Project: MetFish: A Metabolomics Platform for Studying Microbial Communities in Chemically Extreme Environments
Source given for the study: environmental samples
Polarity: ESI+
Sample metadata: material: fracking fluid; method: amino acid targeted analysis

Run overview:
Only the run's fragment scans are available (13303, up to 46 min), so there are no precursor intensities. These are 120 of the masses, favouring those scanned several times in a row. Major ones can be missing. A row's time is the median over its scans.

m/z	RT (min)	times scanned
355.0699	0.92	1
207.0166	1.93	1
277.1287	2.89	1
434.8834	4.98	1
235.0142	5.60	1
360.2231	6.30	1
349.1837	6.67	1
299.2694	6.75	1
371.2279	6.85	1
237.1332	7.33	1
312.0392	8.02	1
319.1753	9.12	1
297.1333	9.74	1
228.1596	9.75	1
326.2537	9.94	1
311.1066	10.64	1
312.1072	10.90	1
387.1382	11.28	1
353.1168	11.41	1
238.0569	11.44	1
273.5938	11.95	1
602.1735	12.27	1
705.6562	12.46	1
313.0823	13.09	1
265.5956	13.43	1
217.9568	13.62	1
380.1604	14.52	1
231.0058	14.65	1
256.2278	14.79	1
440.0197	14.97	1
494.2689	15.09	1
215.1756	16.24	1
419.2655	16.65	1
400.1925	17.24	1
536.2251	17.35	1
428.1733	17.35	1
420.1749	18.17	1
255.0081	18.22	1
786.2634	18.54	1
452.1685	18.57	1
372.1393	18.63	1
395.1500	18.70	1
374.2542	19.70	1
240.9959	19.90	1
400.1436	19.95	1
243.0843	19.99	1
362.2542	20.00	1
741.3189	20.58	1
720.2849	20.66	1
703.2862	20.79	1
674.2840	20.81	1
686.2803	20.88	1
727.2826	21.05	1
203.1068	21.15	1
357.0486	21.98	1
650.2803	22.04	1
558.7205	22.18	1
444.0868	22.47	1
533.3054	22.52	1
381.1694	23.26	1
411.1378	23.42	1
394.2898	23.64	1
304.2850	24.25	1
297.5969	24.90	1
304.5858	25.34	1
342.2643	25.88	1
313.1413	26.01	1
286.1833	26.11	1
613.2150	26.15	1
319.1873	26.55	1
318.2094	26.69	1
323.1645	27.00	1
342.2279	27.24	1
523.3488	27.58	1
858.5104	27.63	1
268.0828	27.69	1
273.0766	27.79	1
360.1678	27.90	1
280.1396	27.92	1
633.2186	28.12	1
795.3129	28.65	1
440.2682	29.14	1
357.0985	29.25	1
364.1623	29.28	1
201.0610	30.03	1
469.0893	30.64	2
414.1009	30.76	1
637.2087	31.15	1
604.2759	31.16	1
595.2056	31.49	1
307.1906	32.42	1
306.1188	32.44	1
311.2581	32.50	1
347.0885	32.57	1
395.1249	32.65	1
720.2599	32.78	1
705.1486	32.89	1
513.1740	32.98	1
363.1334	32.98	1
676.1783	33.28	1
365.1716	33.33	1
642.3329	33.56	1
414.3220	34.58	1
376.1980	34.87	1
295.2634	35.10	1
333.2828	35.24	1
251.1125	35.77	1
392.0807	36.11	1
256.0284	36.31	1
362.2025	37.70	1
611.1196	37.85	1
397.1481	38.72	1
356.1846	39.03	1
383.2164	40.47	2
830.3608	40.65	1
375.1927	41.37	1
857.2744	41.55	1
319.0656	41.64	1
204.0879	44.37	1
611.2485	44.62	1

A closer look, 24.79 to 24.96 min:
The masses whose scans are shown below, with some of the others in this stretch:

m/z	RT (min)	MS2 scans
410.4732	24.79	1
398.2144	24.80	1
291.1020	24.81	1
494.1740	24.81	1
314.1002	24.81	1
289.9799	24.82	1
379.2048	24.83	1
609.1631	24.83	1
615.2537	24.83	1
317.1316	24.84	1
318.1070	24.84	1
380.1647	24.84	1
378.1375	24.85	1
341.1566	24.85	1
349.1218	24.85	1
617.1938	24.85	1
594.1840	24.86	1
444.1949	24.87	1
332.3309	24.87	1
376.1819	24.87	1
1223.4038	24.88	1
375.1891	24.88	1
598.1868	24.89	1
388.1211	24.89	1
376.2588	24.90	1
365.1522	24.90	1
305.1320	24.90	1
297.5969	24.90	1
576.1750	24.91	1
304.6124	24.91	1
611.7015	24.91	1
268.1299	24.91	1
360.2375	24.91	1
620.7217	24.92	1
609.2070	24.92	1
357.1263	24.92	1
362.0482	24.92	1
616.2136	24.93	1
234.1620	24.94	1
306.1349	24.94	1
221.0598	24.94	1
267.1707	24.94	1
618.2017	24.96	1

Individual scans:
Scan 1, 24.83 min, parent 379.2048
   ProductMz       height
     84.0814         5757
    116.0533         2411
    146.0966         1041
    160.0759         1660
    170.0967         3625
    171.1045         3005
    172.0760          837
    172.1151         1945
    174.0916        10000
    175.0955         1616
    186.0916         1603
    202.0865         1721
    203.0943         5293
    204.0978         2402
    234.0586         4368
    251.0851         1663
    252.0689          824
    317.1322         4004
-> Formula candidates: C20H31N2O3S+, score 0.16. By mass alone: 146.0966 C10H12N+, 84.0814 C5H10N+.

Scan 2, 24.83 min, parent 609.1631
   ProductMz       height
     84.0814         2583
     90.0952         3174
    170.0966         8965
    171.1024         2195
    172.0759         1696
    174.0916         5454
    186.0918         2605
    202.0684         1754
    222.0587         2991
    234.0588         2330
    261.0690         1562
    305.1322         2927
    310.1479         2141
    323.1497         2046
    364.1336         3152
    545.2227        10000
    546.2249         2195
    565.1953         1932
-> By mass alone: 84.0814 C5H10N+.

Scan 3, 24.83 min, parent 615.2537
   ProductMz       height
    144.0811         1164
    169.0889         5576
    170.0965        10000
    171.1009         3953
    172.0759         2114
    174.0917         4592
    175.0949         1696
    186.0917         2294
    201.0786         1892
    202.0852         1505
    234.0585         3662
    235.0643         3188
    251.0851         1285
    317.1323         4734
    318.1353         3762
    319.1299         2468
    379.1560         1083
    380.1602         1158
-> By mass alone: 144.0811 C10H10N+.

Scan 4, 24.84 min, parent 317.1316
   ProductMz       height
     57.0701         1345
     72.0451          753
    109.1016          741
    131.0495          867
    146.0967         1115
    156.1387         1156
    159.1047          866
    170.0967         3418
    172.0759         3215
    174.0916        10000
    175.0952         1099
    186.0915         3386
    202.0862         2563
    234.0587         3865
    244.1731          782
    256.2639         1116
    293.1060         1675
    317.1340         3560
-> Formula candidates: C17H21N2O2S+, score 0.09. By mass alone: 146.0967 C10H12N+, 109.1016 C8H13+, 72.0451 C3H6NO+, 57.0701 C4H9+.

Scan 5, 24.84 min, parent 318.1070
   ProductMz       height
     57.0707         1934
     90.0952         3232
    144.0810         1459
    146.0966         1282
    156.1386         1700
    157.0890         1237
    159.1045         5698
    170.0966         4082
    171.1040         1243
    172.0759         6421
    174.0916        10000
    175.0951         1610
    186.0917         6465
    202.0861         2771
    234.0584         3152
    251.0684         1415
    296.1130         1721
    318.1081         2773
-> By mass alone: 146.0966 C10H12N+, 144.0810 C10H10N+, 57.0707 C4H9+.

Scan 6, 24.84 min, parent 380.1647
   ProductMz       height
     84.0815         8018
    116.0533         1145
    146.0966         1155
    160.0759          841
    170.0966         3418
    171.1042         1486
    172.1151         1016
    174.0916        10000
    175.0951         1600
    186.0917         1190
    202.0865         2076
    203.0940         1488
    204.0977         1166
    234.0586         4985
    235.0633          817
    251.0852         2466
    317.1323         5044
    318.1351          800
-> Tentatively dansyllysine, CN(C)c1cccc2c(S(=O)(=O)NCCCCC(N)C(=O)O)cccc12 (C18H25N3O4S, [M+H]+). Estimated probability 0.51.
Fragment ions:
84.0815 C5H10N+
116.0533 C5H10NS+
146.0966 C10H12N+
160.0759 C10H10NO+
186.0917 C12H12NO+
202.0865 C12H12NO2+
204.0977 C13H16S+•
234.0586 C12H12NO2S+
251.0852 C12H15N2O2S+
317.1323 C17H21N2O2S+ (CH5NO2 lost)
Structure candidates for C18H25N3O4S [M+H]+, most likely first:
51% dansyllysine, CN(C)c1cccc2c(S(=O)(=O)NCCCCC(N)C(=O)O)cccc12
49% something else

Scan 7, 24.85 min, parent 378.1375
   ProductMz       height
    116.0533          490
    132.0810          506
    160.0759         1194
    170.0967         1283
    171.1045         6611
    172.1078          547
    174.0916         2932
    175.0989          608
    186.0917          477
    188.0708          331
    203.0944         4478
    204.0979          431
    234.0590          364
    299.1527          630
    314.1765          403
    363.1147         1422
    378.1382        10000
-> Best ion formula, uncertain: C19H24NO5S+. Estimated probability 0.59.
Fragment ions:
116.0533 C5H10NS+
132.0810 C9H10N+
160.0759 C10H10NO+
186.0917 C12H12NO+
188.0708 C11H10NO2+
203.0944 C12H13NO2+•
234.0590 C12H12NO2S+
314.1765 C19H24NO3+ (O2S lost)
363.1147 C18H21NO5S+•
378.1382 C19H24NO5S+ precursor

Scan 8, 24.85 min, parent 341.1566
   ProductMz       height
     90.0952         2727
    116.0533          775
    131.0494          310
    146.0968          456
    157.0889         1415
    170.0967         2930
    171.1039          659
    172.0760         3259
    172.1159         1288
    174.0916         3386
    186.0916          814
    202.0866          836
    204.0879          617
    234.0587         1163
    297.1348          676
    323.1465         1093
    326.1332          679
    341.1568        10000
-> Formula candidates: C12H25N2O9+, score 0.23. Precursor loses H2O to 323.1465.

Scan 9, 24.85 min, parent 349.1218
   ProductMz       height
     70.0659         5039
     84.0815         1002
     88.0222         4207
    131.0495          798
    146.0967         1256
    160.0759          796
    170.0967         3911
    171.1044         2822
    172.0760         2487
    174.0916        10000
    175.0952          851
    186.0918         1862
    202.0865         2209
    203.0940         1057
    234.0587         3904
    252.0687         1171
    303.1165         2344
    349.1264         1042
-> [M+H]+ of C17H20N2O4S; a weak lead is CN(C)c1cccc2c(S(=O)(=O)N3CCCC3C(=O)O)cccc12 or something close to it. Estimated probability 0.52.
Fragment ions:
70.0659 C4H8N+
84.0815 C5H10N+
88.0222 C3H6NS+
131.0495 C9H7O+
146.0967 C10H12N+
160.0759 C10H10NO+
172.0760 C11H10NO+
186.0918 C12H12NO+
202.0865 C12H12NO2+
234.0587 C12H12NO2S+
303.1165 C16H19N2O2S+ (CH2O2 lost)
349.1264 C17H21N2O4S+ precursor
Structure candidates for C17H20N2O4S [M+H]+, most likely first:
35% CN(C)c1cccc2c(S(=O)(=O)N3CCCC3C(=O)O)cccc12
65% something else

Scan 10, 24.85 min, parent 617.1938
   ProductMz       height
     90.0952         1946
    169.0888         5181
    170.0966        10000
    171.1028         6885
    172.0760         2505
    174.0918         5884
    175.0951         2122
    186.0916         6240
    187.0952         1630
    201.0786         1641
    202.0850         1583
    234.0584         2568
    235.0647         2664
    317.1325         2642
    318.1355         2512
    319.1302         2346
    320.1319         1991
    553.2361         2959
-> Unknown.

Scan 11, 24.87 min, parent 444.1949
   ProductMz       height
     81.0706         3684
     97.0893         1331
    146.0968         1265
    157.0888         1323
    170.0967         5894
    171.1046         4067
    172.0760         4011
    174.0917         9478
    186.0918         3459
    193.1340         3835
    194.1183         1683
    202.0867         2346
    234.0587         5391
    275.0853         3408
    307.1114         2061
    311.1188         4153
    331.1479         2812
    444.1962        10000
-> Formula candidates: C23H30N3O4S+, score 0.10. By mass alone: 146.0968 C10H12N+, 81.0706 C6H9+.

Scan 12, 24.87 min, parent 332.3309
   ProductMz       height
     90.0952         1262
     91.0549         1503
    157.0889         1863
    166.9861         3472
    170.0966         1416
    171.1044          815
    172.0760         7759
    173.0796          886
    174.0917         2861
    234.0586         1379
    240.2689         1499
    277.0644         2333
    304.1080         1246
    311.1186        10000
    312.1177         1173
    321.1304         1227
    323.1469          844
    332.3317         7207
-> Best ion formula, uncertain: C23H42N+. This spectrum alone may not be enough to confirm it. Much of the strong signal is not assigned to this ion.

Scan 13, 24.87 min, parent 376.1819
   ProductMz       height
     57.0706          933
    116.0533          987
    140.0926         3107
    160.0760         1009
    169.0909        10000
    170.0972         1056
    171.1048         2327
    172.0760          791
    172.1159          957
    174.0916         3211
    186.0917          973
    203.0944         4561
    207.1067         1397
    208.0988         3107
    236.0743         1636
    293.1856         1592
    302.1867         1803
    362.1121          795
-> By mass alone: 57.0706 C4H9+.

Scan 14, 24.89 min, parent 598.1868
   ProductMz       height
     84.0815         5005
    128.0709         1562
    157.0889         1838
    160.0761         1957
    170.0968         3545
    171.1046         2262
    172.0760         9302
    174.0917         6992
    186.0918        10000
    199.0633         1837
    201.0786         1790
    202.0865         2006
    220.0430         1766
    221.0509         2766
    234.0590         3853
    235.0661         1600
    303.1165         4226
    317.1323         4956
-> By mass alone: 84.0815 C5H10N+.

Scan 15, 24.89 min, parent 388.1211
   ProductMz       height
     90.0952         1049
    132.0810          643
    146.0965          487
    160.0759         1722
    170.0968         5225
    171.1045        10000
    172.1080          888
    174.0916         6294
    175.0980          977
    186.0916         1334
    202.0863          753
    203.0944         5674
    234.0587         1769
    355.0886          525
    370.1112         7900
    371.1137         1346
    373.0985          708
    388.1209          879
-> Formula candidates: C14H23NNaO10+, score 0.73; C20H22NO5S+, score 0.23. The first would be C14H23NO10 as [M+Na]+. Assuming C14H23NNaO10+: assigned product ions: 370.1112 C14H21NNaO9+, 234.0587 C6H13NNaO7+, 202.0863 C12H12NO2+, 186.0916 C12H12NO+, 175.0980 C8H15O4+, 160.0759 C10H10NO+, 146.0965 C10H12N+, 132.0810 C9H10N+. Precursor loses H2O to 370.1112.

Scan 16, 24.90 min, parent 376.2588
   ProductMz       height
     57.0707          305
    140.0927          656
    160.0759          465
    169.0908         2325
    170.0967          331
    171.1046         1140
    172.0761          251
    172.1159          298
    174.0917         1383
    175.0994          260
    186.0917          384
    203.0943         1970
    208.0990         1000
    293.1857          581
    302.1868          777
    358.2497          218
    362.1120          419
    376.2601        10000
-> By mass alone: 57.0707 C4H9+.

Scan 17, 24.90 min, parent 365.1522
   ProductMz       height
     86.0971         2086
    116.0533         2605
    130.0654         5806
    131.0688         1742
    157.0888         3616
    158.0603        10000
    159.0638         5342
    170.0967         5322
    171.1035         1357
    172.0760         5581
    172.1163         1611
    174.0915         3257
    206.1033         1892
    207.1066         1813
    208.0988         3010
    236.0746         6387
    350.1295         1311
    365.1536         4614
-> By mass alone: 130.0654 C9H8N+, 86.0971 C5H12N+.

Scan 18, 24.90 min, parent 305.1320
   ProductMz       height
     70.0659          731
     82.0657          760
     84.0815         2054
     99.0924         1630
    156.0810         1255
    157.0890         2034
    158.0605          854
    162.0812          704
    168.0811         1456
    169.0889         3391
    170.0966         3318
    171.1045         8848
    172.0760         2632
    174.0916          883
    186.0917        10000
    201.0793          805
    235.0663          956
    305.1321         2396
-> Best ion formula, uncertain: C16H21N2O2S+. Estimated probability 0.69.
Fragment ions:
70.0659 C4H8N+
82.0657 C5H8N+
84.0815 C5H10N+
99.0924 C5H11N2+
156.0810 C11H10N+
157.0890 C11H11N+•
158.0605 C10H8NO+
168.0811 C12H10N+
169.0889 C12H11N+•
172.0760 C11H10NO+
186.0917 C12H12NO+
305.1321 C16H21N2O2S+ precursor
Structure candidates for C16H20N2O2S [M+H]+, most likely first:
38% N,N-dimethyl-5-pyrrolidin-1-ylsulfonylnaphthalen-1-amine, CN(C)c1cccc2c(S(=O)(=O)N3CCCC3)cccc12
62% something else

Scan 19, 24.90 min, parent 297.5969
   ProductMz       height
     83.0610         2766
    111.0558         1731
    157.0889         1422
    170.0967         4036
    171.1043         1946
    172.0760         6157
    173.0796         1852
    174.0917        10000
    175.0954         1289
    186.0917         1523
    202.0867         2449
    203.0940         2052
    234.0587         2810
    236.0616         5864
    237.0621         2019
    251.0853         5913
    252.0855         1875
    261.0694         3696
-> By mass alone: 83.0610 C4H7N2+.

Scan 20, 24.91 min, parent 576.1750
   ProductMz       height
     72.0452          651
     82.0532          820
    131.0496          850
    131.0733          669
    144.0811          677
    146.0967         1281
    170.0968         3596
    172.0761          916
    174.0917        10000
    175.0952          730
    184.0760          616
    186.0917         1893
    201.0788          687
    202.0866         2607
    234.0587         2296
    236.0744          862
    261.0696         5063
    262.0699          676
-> By mass alone: 146.0967 C10H12N+, 144.0811 C10H10N+, 72.0452 C3H6NO+.

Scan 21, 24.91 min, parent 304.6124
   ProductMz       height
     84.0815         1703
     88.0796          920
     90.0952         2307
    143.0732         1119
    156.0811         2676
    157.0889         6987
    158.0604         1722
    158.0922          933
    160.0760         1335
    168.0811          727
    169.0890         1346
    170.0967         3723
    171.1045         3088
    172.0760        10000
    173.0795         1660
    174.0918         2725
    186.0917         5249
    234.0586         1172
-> By mass alone: 84.0815 C5H10N+.

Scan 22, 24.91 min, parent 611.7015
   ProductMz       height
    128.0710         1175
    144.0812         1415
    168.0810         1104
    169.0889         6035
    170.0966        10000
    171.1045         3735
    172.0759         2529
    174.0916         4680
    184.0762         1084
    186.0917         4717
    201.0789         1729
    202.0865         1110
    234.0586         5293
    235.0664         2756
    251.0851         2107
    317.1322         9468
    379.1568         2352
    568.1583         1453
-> By mass alone: 144.0812 C10H10N+, 128.0710 C6H10NO2+.

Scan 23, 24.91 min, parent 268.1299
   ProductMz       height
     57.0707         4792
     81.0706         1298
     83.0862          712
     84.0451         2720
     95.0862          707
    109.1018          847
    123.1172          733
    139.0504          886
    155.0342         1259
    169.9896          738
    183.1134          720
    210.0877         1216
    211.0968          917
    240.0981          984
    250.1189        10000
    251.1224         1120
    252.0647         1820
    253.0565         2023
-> Best ion formula, uncertain: C12H18N3O4+. Estimated probability 0.57.
Fragment ions:
57.0707 C4H9+
81.0706 C6H9+
83.0862 C6H11+
84.0451 C4H6NO+
95.0862 C7H11+
109.1018 C8H13+
123.1172 C9H15+
139.0504 C6H7N2O2+
155.0342 C7H7O4+
183.1134 C9H15N2O2+ (C3H3NO2 lost)
210.0877 C9H12N3O3+ (C3H6O lost)
211.0968 C11H15O4+ (CH3N3 lost)
240.0981 C10H14N3O4+ (C2H4 lost)
250.1189 C12H16N3O3+ (H2O lost)

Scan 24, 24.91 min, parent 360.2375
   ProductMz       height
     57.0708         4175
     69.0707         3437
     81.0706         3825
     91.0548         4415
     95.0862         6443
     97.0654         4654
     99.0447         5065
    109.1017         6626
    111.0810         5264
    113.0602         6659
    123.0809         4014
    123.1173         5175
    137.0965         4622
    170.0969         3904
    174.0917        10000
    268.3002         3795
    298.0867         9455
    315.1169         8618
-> Best ion formula, uncertain: C18H34NO6+. Estimated probability 0.84.
Fragment ions:
57.0708 C4H9+
69.0707 C5H9+
81.0706 C6H9+
91.0548 C7H7+
95.0862 C7H11+
97.0654 C6H9O+
99.0447 C5H7O2+
109.1017 C8H13+
111.0810 C7H11O+
113.0602 C6H9O2+
123.0809 C8H11O+
123.1173 C9H15+
137.0965 C9H13O+

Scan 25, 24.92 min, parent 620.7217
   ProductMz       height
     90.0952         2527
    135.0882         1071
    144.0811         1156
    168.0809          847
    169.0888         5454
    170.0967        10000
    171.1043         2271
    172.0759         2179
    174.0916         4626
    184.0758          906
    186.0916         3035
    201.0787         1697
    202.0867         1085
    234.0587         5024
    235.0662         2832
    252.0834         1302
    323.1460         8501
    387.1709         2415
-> By mass alone: 144.0811 C10H10N+.

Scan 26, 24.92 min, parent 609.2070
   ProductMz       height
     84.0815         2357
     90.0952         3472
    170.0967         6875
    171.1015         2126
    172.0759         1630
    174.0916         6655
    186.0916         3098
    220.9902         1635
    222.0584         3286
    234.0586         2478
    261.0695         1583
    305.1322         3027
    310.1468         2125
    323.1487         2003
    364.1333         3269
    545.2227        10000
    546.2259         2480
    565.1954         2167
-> By mass alone: 84.0815 C5H10N+.

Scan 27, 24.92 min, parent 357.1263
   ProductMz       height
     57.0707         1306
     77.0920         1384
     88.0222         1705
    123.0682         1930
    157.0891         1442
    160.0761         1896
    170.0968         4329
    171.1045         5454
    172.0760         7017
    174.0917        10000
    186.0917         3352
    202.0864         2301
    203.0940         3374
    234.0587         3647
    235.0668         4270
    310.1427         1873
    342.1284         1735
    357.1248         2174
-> By mass alone: 57.0707 C4H9+.

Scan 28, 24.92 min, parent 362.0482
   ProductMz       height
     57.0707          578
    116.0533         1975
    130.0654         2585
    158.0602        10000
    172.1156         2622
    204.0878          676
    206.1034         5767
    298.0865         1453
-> Formula candidates: C12H16N3O6S2+, score 0.59. The first would be C12H15N3O6S2 as [M+H]+. Assuming C12H16N3O6S2+: assigned product ions: 298.0865 C12H16N3O4S+, 204.0878 C8H14NO5+, 158.0602 C10H8NO+, 130.0654 C9H8N+, 116.0533 C5H10NS+, 57.0707 C4H9+.

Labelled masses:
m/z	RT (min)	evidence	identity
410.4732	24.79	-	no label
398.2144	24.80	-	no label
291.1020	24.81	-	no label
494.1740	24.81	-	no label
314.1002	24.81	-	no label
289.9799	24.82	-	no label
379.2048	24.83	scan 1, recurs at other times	no label (perhaps background, or a peak's tail)
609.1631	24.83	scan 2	no label
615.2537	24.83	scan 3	no label
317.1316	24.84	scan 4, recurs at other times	no label (perhaps background, or a peak's tail)
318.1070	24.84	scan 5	no label
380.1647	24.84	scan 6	tentatively dansyllysine, C18H25N3O4S [M+H]+
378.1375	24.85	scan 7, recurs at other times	tentatively C19H24NO5S+ (perhaps background, or a peak's tail)
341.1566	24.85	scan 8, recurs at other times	no label (perhaps background, or a peak's tail)
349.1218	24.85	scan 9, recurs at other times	tentatively CN(C)c1cccc2c(S(=O)(=O)N3CCCC3C(=O)O)cccc12 or an isomer, C17H20N2O4S [M+H]+ (perhaps background, or a peak's tail)
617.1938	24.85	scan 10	no label
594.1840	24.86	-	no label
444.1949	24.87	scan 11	no label
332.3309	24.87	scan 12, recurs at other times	tentatively C23H42N+ (the spectrum may be mixed) (perhaps background, or a peak's tail)
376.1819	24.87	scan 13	no label
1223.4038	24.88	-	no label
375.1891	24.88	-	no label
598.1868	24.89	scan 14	no label
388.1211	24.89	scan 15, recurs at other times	no label (perhaps background, or a peak's tail)
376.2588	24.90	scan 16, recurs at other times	no label (perhaps background, or a peak's tail)
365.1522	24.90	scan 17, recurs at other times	no label (perhaps background, or a peak's tail)
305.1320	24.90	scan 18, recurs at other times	tentatively C16H21N2O2S+ (perhaps background, or a peak's tail)
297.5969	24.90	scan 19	no label
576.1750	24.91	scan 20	no label
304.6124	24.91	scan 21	no label
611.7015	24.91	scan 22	no label
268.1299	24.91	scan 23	tentatively C12H18N3O4+
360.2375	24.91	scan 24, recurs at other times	tentatively C18H34NO6+ (perhaps background, or a peak's tail)
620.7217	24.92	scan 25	no label
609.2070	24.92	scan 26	no label
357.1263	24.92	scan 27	no label
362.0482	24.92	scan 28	no label
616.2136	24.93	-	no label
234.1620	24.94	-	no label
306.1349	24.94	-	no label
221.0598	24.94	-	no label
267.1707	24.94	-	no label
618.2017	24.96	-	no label